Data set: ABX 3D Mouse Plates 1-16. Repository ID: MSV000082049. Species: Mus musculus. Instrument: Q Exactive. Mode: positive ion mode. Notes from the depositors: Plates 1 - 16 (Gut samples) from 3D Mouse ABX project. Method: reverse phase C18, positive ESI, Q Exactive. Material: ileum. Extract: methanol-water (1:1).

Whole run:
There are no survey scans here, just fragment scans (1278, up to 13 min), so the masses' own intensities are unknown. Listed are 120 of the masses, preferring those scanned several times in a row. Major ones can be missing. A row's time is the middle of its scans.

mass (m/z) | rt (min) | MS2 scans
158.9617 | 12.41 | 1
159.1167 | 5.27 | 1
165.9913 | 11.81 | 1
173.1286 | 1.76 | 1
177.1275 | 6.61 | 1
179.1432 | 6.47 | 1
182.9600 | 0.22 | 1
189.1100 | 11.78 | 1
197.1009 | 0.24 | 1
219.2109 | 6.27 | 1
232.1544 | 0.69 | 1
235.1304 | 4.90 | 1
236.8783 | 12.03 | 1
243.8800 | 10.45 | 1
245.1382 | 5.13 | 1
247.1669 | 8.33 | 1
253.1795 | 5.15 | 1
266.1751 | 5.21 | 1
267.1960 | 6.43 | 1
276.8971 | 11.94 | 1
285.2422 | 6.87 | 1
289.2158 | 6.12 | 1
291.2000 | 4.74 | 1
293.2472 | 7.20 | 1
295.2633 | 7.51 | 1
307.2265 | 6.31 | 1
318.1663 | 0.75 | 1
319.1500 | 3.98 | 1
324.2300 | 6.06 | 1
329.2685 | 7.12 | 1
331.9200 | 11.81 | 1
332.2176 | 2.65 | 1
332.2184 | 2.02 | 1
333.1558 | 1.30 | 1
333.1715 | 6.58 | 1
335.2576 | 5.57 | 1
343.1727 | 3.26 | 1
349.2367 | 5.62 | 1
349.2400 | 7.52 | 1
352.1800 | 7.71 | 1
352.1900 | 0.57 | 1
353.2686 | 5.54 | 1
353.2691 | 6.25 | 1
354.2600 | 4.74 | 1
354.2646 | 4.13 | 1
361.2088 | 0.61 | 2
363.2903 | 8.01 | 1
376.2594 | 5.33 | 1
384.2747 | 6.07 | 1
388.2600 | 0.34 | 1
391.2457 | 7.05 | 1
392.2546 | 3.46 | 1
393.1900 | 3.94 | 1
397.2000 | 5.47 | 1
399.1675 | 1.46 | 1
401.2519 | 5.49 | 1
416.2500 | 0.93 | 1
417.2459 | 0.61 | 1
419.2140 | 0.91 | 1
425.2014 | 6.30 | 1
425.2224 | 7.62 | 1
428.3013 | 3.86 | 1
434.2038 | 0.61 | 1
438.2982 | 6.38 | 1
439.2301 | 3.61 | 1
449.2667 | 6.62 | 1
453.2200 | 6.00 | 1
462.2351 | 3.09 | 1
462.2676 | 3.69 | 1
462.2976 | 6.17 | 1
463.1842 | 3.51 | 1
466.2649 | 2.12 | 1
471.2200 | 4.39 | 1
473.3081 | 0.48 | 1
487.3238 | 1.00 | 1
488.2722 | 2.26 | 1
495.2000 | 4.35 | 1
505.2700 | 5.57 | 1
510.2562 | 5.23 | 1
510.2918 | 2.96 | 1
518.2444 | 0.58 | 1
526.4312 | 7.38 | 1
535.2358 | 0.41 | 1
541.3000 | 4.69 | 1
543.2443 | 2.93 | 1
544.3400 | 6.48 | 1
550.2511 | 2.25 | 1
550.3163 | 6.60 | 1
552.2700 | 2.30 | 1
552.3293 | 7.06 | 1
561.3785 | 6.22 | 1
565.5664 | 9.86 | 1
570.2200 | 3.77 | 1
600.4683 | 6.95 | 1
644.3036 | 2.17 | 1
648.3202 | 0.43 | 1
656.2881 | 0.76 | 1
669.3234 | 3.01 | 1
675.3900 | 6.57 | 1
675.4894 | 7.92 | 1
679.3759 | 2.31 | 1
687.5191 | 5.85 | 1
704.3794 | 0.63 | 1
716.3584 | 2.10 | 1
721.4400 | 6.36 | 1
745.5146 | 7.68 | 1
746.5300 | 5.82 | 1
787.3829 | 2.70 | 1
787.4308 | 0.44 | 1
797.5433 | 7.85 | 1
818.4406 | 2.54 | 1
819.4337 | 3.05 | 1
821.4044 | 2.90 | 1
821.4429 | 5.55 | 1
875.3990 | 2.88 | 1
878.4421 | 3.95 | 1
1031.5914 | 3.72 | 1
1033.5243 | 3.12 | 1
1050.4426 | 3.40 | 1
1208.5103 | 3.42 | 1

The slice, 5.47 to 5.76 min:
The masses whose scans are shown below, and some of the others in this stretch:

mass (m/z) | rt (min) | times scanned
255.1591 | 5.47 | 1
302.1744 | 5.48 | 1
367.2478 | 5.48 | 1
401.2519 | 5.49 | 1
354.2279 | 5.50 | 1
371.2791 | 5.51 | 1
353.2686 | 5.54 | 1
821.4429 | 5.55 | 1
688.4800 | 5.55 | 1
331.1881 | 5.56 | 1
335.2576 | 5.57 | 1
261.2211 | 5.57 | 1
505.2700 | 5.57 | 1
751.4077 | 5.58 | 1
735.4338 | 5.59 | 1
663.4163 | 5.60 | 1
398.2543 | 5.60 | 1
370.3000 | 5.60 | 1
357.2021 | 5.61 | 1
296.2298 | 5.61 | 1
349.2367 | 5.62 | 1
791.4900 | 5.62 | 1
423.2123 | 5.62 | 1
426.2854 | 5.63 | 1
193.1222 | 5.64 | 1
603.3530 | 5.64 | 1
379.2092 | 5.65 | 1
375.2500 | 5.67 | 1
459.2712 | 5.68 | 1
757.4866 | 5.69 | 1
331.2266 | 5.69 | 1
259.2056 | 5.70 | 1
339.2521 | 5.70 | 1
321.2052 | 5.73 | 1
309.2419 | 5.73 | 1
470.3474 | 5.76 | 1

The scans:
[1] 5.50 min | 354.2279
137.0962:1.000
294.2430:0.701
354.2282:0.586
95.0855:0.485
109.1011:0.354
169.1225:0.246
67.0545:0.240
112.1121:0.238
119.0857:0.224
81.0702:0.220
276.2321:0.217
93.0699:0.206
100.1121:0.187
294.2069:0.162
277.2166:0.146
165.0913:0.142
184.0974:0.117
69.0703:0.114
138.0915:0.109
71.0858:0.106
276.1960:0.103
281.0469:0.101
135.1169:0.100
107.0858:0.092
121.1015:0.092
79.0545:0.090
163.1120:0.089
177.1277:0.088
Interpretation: Tentative composition C19H32NO5+.
Peaks:
  m/z 67.0545 C5H7+
  m/z 69.0703 C5H9+
  m/z 71.0858 C5H11+
  m/z 79.0545 C6H7+
  m/z 81.0702 C6H9+
  m/z 93.0699 C7H9+
  m/z 95.0855 C7H11+
  m/z 100.1121 C6H14N+
  m/z 107.0858 C8H11+
  m/z 109.1011 C8H13+
  m/z 112.1121 C7H14N+
  m/z 119.0857 C9H11+
  m/z 121.1015 C9H13+
  m/z 135.1169 C10H15+
  m/z 137.0962 C9H13O+
  m/z 138.0915 C8H12NO+
  m/z 163.1120 C11H15O+
  m/z 165.0913 C10H13O2+
  m/z 169.1225 C10H17O2+
  m/z 177.1277 C12H17O+
  m/z 184.0974 C9H14NO3+
  m/z 276.1960 C17H26NO2+ (C2H6O3 lost)
  m/z 276.2321 C18H30NO+ (CH2O4 lost)
  m/z 277.2166 C18H29O2+ (CH3NO3 lost)
  m/z 294.2069 C17H28NO3+ (C2H4O2 lost)
  m/z 354.2282 C19H32NO5+ precursor

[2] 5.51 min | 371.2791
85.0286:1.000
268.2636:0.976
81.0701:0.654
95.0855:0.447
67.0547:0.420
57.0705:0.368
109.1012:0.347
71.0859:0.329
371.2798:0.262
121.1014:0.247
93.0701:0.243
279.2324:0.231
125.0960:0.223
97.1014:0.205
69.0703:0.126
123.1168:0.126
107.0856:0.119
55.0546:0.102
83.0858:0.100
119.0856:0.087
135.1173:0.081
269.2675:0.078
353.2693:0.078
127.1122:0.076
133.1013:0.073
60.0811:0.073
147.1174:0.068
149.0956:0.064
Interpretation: Tentative composition C21H39O5+. This ion alone may not settle the call.
Peaks:
  m/z 55.0546 C4H7+
  m/z 57.0705 C4H9+
  m/z 67.0547 C5H7+
  m/z 69.0703 C5H9+
  m/z 71.0859 C5H11+
  m/z 81.0701 C6H9+
  m/z 83.0858 C6H11+
  m/z 85.0286 C4H5O2+
  m/z 93.0701 C7H9+
  m/z 95.0855 C7H11+
  m/z 97.1014 C7H13+
  m/z 107.0856 C8H11+
  m/z 109.1012 C8H13+
  m/z 119.0856 C9H11+
  m/z 121.1014 C9H13+
  m/z 123.1168 C9H15+
  m/z 125.0960 C8H13O+
  m/z 127.1122 C8H15O+
  m/z 133.1013 C10H13+
  m/z 135.1173 C10H15+
  m/z 147.1174 C11H15+
  m/z 149.0956 C10H13O+
  m/z 279.2324 C18H31O2+ (C3H8O3 lost)
  m/z 353.2693 C21H37O4+ (H2O lost)
  m/z 371.2798 C21H39O5+ precursor

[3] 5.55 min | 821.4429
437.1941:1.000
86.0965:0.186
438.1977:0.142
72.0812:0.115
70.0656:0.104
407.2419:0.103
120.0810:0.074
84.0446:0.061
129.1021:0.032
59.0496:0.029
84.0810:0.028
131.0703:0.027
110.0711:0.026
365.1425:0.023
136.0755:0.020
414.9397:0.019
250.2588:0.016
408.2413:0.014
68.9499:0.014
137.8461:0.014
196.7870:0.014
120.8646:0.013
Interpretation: Fragments with one fitting formula: 120.0810 C8H10N+, 86.0965 C5H12N+, 84.0446 C4H6NO+, 72.0812 C4H10N+, 70.0656 C4H8N+. Often a marker: 86.0965 (leucine or isoleucine immonium); isomers are possible.

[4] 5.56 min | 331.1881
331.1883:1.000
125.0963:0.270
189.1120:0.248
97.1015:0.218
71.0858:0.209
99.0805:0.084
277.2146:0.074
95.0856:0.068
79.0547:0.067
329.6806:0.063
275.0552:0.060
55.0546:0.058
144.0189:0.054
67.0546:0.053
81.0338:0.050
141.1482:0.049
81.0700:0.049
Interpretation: Tentative composition C18H28NaO4+.
Peaks:
  m/z 55.0546 C4H7+
  m/z 67.0546 C5H7+
  m/z 71.0858 C5H11+
  m/z 79.0547 C6H7+
  m/z 81.0338 C5H5O+
  m/z 81.0700 C6H9+
  m/z 95.0856 C7H11+
  m/z 97.1015 C7H13+
  m/z 99.0805 C6H11O+
  m/z 125.0963 C8H13O+
  m/z 144.0189 C7H5NaO2+•
  m/z 189.1120 C9H17O4+
  m/z 331.1883 C18H28NaO4+ precursor
Ranked candidates for C18H28O4 [M+Na]+:
  0.14 5-O-Methylembelin, CCCCCCCCCCCC1=C(O)C(=O)C=C(OC)C1=O
  0.86 not listed

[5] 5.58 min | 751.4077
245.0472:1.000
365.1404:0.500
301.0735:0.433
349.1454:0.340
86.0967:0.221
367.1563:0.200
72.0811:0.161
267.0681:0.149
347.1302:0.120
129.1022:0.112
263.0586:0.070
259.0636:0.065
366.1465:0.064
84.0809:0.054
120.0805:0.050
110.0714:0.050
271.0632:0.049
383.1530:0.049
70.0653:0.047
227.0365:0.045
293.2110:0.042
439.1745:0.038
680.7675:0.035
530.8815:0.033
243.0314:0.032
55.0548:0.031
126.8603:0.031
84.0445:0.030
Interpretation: Fragments with one fitting formula: 129.1022 C6H13N2O+, 120.0805 C8H10N+, 86.0967 C5H12N+, 84.0809 C5H10N+, 72.0811 C4H10N+. Often a marker: 86.0967 (leucine or isoleucine immonium); isomers are possible.

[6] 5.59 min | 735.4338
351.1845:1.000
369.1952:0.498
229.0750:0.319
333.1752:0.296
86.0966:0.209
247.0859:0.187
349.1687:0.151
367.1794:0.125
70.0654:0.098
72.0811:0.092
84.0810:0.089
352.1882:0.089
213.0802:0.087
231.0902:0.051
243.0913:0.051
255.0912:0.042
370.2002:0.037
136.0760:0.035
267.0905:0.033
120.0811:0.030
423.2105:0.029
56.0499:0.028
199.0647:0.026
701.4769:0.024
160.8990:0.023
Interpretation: Fragments with one fitting formula: 86.0966 C5H12N+, 84.0810 C5H10N+, 72.0811 C4H10N+, 70.0654 C4H8N+. Often a marker: 86.0966 (leucine or isoleucine immonium); isomers are possible.

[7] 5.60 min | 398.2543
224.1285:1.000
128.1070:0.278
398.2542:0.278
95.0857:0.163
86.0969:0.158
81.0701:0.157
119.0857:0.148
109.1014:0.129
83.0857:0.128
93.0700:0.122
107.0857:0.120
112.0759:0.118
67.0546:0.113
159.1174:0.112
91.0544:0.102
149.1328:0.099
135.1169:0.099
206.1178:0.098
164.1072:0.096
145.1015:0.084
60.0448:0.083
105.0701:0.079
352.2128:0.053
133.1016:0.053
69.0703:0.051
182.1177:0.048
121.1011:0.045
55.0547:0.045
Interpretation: Ranked ion formulas (unconfirmed): C21H36NO6+, score 0.84. Assuming C21H36NO6+: assigned ions: 352.2128 C19H30NO5+, 224.1285 C12H18NO3+, 206.1178 C12H16NO2+, 182.1177 C10H16NO2+, 164.1072 C10H14NO+, 159.1174 C12H15+, 149.1328 C11H17+, 145.1015 C11H13+, 135.1169 C10H15+, 133.1016 C10H13+, 121.1011 C9H13+, 119.0857 C9H11+, 109.1014 C8H13+, 107.0857 C8H11+, 105.0701 C8H9+, 95.0857 C7H11+, 93.0700 C7H9+, 91.0544 C7H7+, 83.0857 C6H11+, 81.0701 C6H9+, 69.0703 C5H9+, 67.0546 C5H7+, 55.0547 C4H7+.

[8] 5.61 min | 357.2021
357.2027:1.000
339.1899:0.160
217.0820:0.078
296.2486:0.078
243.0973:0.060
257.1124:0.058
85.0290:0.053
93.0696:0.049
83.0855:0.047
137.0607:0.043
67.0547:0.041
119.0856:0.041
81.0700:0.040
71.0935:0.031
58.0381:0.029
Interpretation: Fragments with one fitting formula: 119.0856 C9H11+, 93.0696 C7H9+, 85.0290 C4H5O2+, 83.0855 C6H11+, 81.0700 C6H9+, 67.0547 C5H7+.

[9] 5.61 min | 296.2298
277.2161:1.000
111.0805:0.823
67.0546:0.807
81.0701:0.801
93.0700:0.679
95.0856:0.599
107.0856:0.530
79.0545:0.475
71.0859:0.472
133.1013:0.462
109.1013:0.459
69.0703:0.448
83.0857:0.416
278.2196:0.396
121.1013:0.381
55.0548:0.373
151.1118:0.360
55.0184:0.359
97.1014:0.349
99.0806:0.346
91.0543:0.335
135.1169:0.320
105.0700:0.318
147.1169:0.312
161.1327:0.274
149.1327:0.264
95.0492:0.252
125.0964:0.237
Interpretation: Composition C18H31O3+; not identified further. The selected precursor is its M+1 isotope peak.

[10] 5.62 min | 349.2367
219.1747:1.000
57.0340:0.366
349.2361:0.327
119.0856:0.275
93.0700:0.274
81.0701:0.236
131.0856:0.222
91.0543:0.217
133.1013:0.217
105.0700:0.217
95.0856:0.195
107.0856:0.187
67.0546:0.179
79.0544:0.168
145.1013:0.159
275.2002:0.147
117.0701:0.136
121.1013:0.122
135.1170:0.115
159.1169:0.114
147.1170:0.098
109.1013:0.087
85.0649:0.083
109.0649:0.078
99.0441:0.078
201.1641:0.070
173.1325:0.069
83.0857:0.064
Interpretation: Composition C21H33O4+; not identified further.
Peaks:
  m/z 57.0340 C3H5O+
  m/z 67.0546 C5H7+
  m/z 79.0544 C6H7+
  m/z 81.0701 C6H9+
  m/z 83.0857 C6H11+
  m/z 85.0649 C5H9O+
  m/z 91.0543 C7H7+
  m/z 93.0700 C7H9+
  m/z 95.0856 C7H11+
  m/z 99.0441 C5H7O2+
  m/z 105.0700 C8H9+
  m/z 107.0856 C8H11+
  m/z 109.0649 C7H9O+
  m/z 109.1013 C8H13+
  m/z 117.0701 C9H9+
  m/z 119.0856 C9H11+
  m/z 121.1013 C9H13+
  m/z 131.0856 C10H11+
  m/z 133.1013 C10H13+
  m/z 135.1170 C10H15+
  m/z 145.1013 C11H13+
  m/z 147.1170 C11H15+
  m/z 159.1169 C12H15+
  m/z 173.1325 C13H17+
  m/z 201.1641 C15H21+
  m/z 219.1747 C15H23O+
  m/z 275.2002 C18H27O2+ (C3H6O2 lost)
  m/z 349.2361 C21H33O4+ precursor

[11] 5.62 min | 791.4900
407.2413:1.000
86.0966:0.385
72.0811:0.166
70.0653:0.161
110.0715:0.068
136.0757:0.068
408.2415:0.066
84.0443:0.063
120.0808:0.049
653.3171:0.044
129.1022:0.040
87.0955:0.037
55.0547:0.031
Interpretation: Fragments with one fitting formula: 136.0757 C8H10NO+, 110.0715 C5H8N3+, 86.0966 C5H12N+, 84.0443 C4H6NO+, 72.0811 C4H10N+, 70.0653 C4H8N+. Often a marker: 86.0966 (leucine or isoleucine immonium), 70.0653 (proline immonium); isomers are possible.

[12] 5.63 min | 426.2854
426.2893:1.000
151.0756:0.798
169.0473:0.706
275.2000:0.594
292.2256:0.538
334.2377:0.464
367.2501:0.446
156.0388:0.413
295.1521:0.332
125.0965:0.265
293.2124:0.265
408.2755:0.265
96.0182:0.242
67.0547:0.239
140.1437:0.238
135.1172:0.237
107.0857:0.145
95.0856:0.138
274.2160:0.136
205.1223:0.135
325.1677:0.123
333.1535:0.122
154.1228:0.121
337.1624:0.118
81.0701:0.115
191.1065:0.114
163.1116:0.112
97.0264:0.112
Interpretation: Mass differences fit H2O to 408.2755. Fragments with one fitting formula: 163.1116 C11H15O+, 154.1228 C9H16NO+, 140.1437 C9H18N+, 135.1172 C10H15+, 125.0965 C8H13O+, 107.0857 C8H11+, 95.0856 C7H11+, 81.0701 C6H9+, 67.0547 C5H7+.

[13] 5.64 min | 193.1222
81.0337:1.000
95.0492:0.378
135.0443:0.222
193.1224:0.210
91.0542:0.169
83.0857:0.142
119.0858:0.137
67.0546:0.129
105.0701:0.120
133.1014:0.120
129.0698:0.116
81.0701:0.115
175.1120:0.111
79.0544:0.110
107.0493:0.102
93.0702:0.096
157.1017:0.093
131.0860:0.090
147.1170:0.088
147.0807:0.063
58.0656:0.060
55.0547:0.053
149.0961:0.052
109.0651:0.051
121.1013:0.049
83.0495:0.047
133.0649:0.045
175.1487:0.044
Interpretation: Composition C12H17O2+; not identified further.
Peaks:
  m/z 55.0547 C4H7+
  m/z 67.0546 C5H7+
  m/z 79.0544 C6H7+
  m/z 81.0337 C5H5O+
  m/z 81.0701 C6H9+
  m/z 83.0495 C5H7O+
  m/z 83.0857 C6H11+
  m/z 91.0542 C7H7+
  m/z 93.0702 C7H9+
  m/z 95.0492 C6H7O+ (C6H10O lost)
  m/z 105.0701 C8H9+ (C4H8O2 lost)
  m/z 107.0493 C7H7O+ (C5H10O lost)
  m/z 109.0651 C7H9O+ (C5H8O lost)
  m/z 119.0858 C9H11+ (C3H6O2 lost)
  m/z 121.1013 C9H13+ (C3H4O2 lost)
  m/z 129.0698 C10H9+
  m/z 131.0860 C10H11+ (C2H6O2 lost)
  m/z 133.0649 C9H9O+ (C3H8O lost)
  m/z 133.1014 C10H13+ (C2H4O2 lost)
  m/z 135.0443 C8H7O2+ (C4H10 lost)
  m/z 147.0807 C10H11O+ (C2H6O lost)
  m/z 147.1170 C11H15+ (CH2O2 lost)
  m/z 149.0961 C10H13O+ (C2H4O lost)
  m/z 157.1017 C12H13+ (2 H2O lost)
  m/z 175.1120 C12H15O+ (H2O lost)
  m/z 193.1224 C12H17O2+ precursor

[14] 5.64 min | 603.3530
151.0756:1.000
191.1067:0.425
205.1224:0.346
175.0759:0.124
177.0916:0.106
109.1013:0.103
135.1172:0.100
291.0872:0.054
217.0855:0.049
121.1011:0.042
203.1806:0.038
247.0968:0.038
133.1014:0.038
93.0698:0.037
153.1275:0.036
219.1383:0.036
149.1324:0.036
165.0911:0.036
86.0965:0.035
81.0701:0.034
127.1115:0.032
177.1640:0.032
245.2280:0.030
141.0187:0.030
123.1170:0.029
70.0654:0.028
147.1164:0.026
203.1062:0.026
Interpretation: Composition C34H51O9+; not identified further.
Peaks:
  m/z 109.1013 C8H13+
  m/z 121.1011 C9H13+
  m/z 135.1172 C10H15+
  m/z 151.0756 C9H11O2+
  m/z 175.0759 C11H11O2+
  m/z 177.0916 C11H13O2+
  m/z 191.1067 C12H15O2+
  m/z 205.1224 C13H17O2+
  m/z 217.0855 C13H13O3+
  m/z 291.0872 C15H15O6+

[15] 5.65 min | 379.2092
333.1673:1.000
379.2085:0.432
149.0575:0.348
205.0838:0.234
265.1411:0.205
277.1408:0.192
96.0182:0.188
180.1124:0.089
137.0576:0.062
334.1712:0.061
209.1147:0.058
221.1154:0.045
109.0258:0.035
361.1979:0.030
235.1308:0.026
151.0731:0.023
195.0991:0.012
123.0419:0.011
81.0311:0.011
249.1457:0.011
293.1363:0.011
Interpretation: Likely formula C19H32O6 ([M+Na]+, ion C19H32NaO6+).
Peaks:
  m/z 137.0576 C6H10NaO2+
  m/z 149.0575 C7H10NaO2+
  m/z 205.0838 C10H14NaO3+
  m/z 209.1147 C10H18NaO3+
  m/z 221.1154 C11H18NaO3+
  m/z 265.1411 C13H22NaO4+
  m/z 277.1408 C14H22NaO4+
  m/z 333.1673 C17H26NaO5+ (C2H6O lost)
  m/z 379.2085 C19H32NaO6+ precursor

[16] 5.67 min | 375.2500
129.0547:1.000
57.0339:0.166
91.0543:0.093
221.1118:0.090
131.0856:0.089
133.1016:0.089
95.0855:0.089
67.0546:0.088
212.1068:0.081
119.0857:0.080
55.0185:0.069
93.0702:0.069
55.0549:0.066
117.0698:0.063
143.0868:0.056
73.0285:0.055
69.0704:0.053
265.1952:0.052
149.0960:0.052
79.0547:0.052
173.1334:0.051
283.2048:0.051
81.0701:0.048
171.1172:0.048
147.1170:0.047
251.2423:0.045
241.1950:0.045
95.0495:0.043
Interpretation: Tentative composition C21H36NaO4+. This ion alone may not settle the call.
Peaks:
  m/z 55.0185 C3H3O+
  m/z 55.0549 C4H7+
  m/z 57.0339 C3H5O+
  m/z 67.0546 C5H7+
  m/z 69.0704 C5H9+
  m/z 73.0285 C3H5O2+
  m/z 79.0547 C6H7+
  m/z 81.0701 C6H9+
  m/z 91.0543 C7H7+
  m/z 93.0702 C7H9+
  m/z 95.0495 C6H7O+
  m/z 95.0855 C7H11+
  m/z 117.0698 C9H9+
  m/z 119.0857 C9H11+
  m/z 129.0547 C6H9O3+
  m/z 131.0856 C10H11+
  m/z 133.1016 C10H13+
  m/z 147.1170 C11H15+
  m/z 149.0960 C10H13O+
  m/z 171.1172 C13H15+
  m/z 173.1334 C13H17+
  m/z 241.1950 C18H25+
  m/z 265.1952 C20H25+

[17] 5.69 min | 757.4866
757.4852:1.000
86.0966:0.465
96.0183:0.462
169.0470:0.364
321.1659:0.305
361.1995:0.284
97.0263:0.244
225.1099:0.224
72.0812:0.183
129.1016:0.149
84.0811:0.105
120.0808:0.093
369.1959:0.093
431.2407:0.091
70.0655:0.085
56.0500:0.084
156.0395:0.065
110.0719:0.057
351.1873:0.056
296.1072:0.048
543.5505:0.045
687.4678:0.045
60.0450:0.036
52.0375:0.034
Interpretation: Fragments with one fitting formula: 120.0808 C8H10N+, 86.0966 C5H12N+, 84.0811 C5H10N+, 72.0812 C4H10N+, 70.0655 C4H8N+, 60.0450 C2H6NO+, 56.0500 C3H6N+. Often a marker: 120.0808 (phenylalanine immonium), 86.0966 (leucine or isoleucine immonium), 84.0811 (lysine or pipecolate immonium); isomers are possible.

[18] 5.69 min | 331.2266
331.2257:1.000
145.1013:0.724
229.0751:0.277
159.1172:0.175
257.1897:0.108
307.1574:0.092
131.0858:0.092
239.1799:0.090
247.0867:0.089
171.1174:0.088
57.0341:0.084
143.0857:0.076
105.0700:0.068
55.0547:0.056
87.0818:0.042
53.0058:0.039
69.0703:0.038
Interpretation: Likely formula C21H30O3 ([M+H]+, ion C21H31O3+).
Peaks:
  m/z 55.0547 C4H7+
  m/z 57.0341 C3H5O+
  m/z 69.0703 C5H9+
  m/z 105.0700 C8H9+
  m/z 131.0858 C10H11+
  m/z 143.0857 C11H11+
  m/z 145.1013 C11H13+
  m/z 159.1172 C12H15+
  m/z 171.1174 C13H15+
  m/z 239.1799 C18H23+ (C3H8O3 lost)
  m/z 257.1897 C18H25O+ (C3H6O2 lost)
  m/z 331.2257 C21H31O3+ precursor

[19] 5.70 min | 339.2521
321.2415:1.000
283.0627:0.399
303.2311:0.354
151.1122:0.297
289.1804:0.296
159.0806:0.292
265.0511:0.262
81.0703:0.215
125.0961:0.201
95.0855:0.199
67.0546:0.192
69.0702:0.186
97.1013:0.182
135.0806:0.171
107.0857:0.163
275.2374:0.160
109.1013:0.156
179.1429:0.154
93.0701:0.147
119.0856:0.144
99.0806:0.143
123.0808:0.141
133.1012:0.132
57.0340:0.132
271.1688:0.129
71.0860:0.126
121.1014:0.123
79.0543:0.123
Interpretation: Likely formula C20H34O4 ([M+H]+, ion C20H35O4+).
Peaks:
  m/z 57.0340 C3H5O+
  m/z 67.0546 C5H7+
  m/z 69.0702 C5H9+
  m/z 71.0860 C5H11+
  m/z 79.0543 C6H7+
  m/z 81.0703 C6H9+
  m/z 93.0701 C7H9+
  m/z 95.0855 C7H11+
  m/z 97.1013 C7H13+
  m/z 99.0806 C6H11O+
  m/z 107.0857 C8H11+
  m/z 109.1013 C8H13+
  m/z 119.0856 C9H11+
  m/z 121.1014 C9H13+
  m/z 123.0808 C8H11O+
  m/z 125.0961 C8H13O+
  m/z 133.1012 C10H13+
  m/z 135.0806 C9H11O+
  m/z 151.1122 C10H15O+
  m/z 159.0806 C11H11O+
  m/z 179.1429 C12H19O+
  m/z 275.2374 C19H31O+ (CH2O2 + H2O lost)

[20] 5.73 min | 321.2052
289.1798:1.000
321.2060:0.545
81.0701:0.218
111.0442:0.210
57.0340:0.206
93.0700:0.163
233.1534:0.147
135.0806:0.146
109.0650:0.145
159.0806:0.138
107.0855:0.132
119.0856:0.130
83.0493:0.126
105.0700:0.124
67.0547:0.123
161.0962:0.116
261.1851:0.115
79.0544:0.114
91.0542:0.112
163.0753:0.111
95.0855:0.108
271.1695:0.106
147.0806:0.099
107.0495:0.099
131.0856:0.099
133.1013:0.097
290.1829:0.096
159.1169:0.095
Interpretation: Composition C19H29O4+; not identified further.
Peaks:
  m/z 57.0340 C3H5O+
  m/z 67.0547 C5H7+
  m/z 79.0544 C6H7+
  m/z 81.0701 C6H9+
  m/z 83.0493 C5H7O+
  m/z 91.0542 C7H7+
  m/z 93.0700 C7H9+
  m/z 95.0855 C7H11+
  m/z 105.0700 C8H9+
  m/z 107.0495 C7H7O+
  m/z 107.0855 C8H11+
  m/z 109.0650 C7H9O+
  m/z 111.0442 C6H7O2+
  m/z 119.0856 C9H11+
  m/z 131.0856 C10H11+
  m/z 133.1013 C10H13+
  m/z 135.0806 C9H11O+
  m/z 147.0806 C10H11O+
  m/z 159.0806 C11H11O+
  m/z 159.1169 C12H15+
  m/z 161.0962 C11H13O+
  m/z 163.0753 C10H11O2+
  m/z 233.1534 C15H21O2+ (C4H8O2 lost)
  m/z 261.1851 C17H25O2+ (C2H4O2 lost)
  m/z 271.1695 C18H23O2+
  m/z 289.1798 C18H25O3+ (CH4O lost)
  m/z 321.2060 C19H29O4+ precursor
Ranked candidates for C19H28O4 [M+H]+:
  0.11 CCC(=O)C=CC1=C(CCCCCCCC(=O)OC)C(=O)CC1
  0.08 CCC1=C(C=CC(=O)CCCCCCCC(=O)OC)CCC1=O
  0.81 not listed

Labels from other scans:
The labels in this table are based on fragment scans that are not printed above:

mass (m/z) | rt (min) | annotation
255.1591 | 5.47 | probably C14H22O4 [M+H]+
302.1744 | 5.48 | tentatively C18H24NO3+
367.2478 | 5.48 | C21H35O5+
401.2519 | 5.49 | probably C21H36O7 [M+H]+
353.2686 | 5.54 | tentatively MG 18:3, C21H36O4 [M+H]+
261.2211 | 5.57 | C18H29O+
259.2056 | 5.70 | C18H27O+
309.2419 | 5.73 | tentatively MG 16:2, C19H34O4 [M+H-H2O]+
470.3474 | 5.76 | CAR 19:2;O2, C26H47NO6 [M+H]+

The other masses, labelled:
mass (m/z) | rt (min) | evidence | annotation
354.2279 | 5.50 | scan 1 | tentatively C19H32NO5+
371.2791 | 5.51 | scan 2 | tentatively C21H39O5+
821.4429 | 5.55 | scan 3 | no label
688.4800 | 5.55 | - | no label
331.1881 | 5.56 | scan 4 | tentatively C18H28NaO4+
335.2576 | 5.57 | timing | probably [M+H-H2O]+ of the molecule that gives 353.2686 (tentatively MG 18:3)
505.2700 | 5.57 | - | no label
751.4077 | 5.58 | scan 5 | no label
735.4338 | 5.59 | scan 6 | no label
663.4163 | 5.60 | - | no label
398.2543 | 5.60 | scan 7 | no label
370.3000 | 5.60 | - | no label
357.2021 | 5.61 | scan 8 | no label
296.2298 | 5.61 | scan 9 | perhaps an isotope peak of C18H31O3+
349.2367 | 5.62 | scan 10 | C21H33O4+
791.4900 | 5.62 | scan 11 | no label
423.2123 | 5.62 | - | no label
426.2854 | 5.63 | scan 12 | no label
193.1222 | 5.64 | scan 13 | C12H17O2+
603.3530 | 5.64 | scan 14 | C34H51O9+
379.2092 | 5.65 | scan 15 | probably C19H32O6 [M+Na]+
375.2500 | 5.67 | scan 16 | tentatively C21H36NaO4+
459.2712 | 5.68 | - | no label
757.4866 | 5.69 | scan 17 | no label
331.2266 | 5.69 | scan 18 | probably C21H30O3 [M+H]+
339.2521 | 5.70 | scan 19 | probably C20H34O4 [M+H]+
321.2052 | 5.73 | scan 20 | C19H29O4+

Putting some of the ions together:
- At 5.54 min, 2 masses probably come from one molecule, tentatively MG 18:3 (C21H36O4): 353.2686 [M+H]+ and 335.2576 [M+H-H2O]+.